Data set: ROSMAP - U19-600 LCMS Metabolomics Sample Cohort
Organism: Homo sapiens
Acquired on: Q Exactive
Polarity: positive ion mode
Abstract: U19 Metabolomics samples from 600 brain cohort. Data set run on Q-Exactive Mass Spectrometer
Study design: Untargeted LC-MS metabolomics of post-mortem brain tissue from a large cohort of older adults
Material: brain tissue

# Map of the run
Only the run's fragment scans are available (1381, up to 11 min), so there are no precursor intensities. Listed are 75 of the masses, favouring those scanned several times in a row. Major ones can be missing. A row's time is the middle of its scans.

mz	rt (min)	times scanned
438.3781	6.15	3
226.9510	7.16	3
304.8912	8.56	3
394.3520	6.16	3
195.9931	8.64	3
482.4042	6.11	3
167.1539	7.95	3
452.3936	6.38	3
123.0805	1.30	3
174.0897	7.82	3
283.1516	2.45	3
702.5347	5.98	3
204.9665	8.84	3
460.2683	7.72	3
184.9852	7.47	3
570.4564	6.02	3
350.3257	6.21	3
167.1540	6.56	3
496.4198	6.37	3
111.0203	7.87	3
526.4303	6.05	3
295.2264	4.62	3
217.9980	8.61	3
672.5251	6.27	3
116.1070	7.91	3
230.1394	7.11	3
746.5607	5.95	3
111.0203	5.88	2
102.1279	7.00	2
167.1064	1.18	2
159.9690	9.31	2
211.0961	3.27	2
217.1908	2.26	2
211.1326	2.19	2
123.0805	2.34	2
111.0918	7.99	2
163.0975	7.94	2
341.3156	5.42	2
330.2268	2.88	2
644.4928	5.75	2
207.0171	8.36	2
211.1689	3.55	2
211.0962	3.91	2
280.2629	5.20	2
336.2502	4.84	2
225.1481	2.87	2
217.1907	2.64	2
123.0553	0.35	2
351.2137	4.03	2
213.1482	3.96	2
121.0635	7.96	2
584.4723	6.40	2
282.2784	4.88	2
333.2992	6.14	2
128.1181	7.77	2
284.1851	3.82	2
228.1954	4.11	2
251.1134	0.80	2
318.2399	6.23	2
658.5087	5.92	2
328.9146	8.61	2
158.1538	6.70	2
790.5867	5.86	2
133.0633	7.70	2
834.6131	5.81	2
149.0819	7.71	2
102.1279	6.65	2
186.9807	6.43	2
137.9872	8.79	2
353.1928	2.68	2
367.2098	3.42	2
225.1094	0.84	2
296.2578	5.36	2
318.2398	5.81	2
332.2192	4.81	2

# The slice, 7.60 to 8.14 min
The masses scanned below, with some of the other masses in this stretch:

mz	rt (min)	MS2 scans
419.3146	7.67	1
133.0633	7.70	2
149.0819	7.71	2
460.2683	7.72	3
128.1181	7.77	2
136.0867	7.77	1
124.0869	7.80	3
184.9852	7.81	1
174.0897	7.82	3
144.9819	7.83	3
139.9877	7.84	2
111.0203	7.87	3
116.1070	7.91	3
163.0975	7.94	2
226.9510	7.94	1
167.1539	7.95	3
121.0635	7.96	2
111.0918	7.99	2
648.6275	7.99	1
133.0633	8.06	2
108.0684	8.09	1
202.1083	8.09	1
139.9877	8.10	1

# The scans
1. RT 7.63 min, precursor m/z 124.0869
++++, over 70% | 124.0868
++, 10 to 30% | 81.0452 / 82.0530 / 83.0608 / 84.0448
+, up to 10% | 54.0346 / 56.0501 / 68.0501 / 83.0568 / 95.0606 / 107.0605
Ion formula C6H10N3+; adduct and structure open. (p = 0.98).
Peak formulas, by exact mass:
  m/z 54.0346 C3H4N+ loss of C3H6N2
  m/z 56.0501 C3H6N+ loss of C3H4N2
  m/z 68.0501 C4H6N+ loss of C2H4N2
  m/z 81.0452 C4H5N2+ loss of C2H5N
  m/z 83.0608 C4H7N2+ loss of C2H3N
  m/z 95.0606 C5H7N2+ loss of CH3N
  m/z 107.0605 C6H7N2+ loss of NH3
  m/z 124.0868 C6H10N3+ precursor

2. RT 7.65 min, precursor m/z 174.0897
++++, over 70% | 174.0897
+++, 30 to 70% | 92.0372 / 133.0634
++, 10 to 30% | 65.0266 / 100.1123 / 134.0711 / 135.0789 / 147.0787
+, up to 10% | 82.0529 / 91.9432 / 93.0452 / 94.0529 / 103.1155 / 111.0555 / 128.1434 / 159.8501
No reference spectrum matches. No confident formula. Neutral losses: HCN to 147.0787. Fragments with one fitting formula: 134.0711 C7H8N3+.

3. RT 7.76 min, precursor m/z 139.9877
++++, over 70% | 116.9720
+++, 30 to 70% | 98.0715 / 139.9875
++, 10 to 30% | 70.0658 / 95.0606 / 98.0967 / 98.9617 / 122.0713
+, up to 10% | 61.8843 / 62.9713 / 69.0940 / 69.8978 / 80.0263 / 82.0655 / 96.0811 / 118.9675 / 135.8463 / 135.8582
Likely inorganic or metal-containing ion. A better scan would help confirm this. (p = 0.78)

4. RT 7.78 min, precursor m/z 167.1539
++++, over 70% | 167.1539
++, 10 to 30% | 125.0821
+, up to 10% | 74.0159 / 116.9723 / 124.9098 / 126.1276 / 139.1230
Ion formula probably C10H19N2+. A better scan would help confirm this.

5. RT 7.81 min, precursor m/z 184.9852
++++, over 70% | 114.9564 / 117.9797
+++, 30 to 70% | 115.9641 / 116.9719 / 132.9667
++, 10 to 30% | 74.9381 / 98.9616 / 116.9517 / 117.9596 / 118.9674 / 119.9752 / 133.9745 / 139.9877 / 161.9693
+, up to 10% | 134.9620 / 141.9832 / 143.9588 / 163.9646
Likely inorganic or metal-containing ion. (p = 0.80)

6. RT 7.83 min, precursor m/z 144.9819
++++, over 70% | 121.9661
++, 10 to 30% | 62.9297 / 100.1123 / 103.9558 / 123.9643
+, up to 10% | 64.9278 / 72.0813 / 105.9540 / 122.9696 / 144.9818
Likely inorganic or metal-containing ion. (p = 0.80)

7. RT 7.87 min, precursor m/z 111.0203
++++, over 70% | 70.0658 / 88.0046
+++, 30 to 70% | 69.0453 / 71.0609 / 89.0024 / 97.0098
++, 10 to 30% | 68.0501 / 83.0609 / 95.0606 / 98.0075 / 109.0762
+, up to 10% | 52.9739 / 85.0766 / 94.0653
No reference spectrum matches. No confident formula.

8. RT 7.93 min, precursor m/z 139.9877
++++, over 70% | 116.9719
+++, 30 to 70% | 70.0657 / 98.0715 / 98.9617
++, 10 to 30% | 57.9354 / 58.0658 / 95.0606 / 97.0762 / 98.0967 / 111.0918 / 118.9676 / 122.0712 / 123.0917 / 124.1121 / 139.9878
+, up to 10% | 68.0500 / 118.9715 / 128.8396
Likely inorganic or metal-containing ion. A better scan would help confirm this. (p = 0.78)

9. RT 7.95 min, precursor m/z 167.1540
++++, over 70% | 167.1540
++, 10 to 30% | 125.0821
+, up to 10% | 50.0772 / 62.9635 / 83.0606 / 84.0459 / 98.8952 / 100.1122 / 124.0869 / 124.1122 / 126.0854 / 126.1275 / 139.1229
Ion formula probably C10H19N2+. A better scan would help confirm this.

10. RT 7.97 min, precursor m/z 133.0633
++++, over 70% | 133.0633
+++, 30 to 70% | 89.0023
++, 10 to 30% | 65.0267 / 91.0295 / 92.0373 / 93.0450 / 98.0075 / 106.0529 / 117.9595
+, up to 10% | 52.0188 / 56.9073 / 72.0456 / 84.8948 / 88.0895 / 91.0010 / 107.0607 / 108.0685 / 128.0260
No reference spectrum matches. No confident formula. Neutral losses: HCN to 106.0529. Fragments with one fitting formula: 93.0450 C5H5N2+, 91.0295 C5H3N2+.

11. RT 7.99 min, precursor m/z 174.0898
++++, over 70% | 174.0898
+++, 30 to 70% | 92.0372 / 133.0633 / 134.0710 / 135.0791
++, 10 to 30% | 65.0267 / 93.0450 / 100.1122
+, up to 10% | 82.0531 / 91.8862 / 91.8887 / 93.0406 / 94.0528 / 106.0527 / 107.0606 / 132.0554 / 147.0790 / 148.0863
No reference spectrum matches. No confident formula. Neutral losses: HCN to 147.0790. Fragments with one fitting formula: 134.0710 C7H8N3+, 132.0554 C7H6N3+, 107.0606 C6H7N2+.

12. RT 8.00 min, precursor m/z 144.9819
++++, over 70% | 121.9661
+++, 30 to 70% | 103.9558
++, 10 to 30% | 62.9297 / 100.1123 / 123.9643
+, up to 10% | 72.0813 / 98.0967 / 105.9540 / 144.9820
Likely inorganic or metal-containing ion. (p = 0.80)

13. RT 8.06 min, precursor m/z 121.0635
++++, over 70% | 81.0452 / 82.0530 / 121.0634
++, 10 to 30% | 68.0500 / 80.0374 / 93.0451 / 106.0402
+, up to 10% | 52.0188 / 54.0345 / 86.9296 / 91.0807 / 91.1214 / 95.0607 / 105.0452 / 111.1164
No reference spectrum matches. No confident formula. Fragments with one fitting formula: 106.0402 C5H4N3+, 105.0452 C6H5N2+, 93.0451 C5H5N2+, 81.0452 C4H5N2+.

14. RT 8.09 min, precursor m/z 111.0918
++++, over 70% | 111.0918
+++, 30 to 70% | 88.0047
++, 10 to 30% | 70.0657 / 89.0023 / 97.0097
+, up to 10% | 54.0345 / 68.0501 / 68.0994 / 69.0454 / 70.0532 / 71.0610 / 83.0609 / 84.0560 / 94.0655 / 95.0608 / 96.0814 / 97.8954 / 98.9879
Ion formula C6H11N2+; adduct and structure open.

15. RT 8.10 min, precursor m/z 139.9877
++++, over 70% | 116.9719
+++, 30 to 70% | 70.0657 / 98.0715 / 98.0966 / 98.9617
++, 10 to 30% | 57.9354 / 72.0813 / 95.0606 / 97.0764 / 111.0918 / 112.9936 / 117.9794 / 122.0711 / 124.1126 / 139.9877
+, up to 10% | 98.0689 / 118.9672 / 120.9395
Likely inorganic or metal-containing ion. A better scan would help confirm this. (p = 0.78)

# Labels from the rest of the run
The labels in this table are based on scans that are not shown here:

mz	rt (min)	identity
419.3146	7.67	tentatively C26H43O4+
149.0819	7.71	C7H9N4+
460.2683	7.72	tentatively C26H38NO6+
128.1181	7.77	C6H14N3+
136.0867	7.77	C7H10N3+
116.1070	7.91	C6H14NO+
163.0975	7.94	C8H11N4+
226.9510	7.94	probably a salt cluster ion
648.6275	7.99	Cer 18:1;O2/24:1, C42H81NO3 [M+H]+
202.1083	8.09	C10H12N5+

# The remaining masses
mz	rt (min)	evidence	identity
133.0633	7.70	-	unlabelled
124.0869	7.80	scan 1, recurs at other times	C6H10N3+ (perhaps background, or a peak's tail)
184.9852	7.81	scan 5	probably an inorganic or metal-containing ion
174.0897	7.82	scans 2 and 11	unlabelled
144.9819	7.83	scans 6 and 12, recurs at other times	probably an inorganic or metal-containing ion (perhaps background, or a peak's tail)
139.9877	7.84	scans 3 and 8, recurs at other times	probably an inorganic or metal-containing ion (perhaps background, or a peak's tail)
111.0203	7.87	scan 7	unlabelled
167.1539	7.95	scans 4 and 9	tentatively C10H19N2+
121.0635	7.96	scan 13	unlabelled
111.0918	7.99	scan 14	probably C6H11N2+
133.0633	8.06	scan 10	unlabelled
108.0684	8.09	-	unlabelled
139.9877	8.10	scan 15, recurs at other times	probably an inorganic or metal-containing ion (perhaps background, or a peak's tail)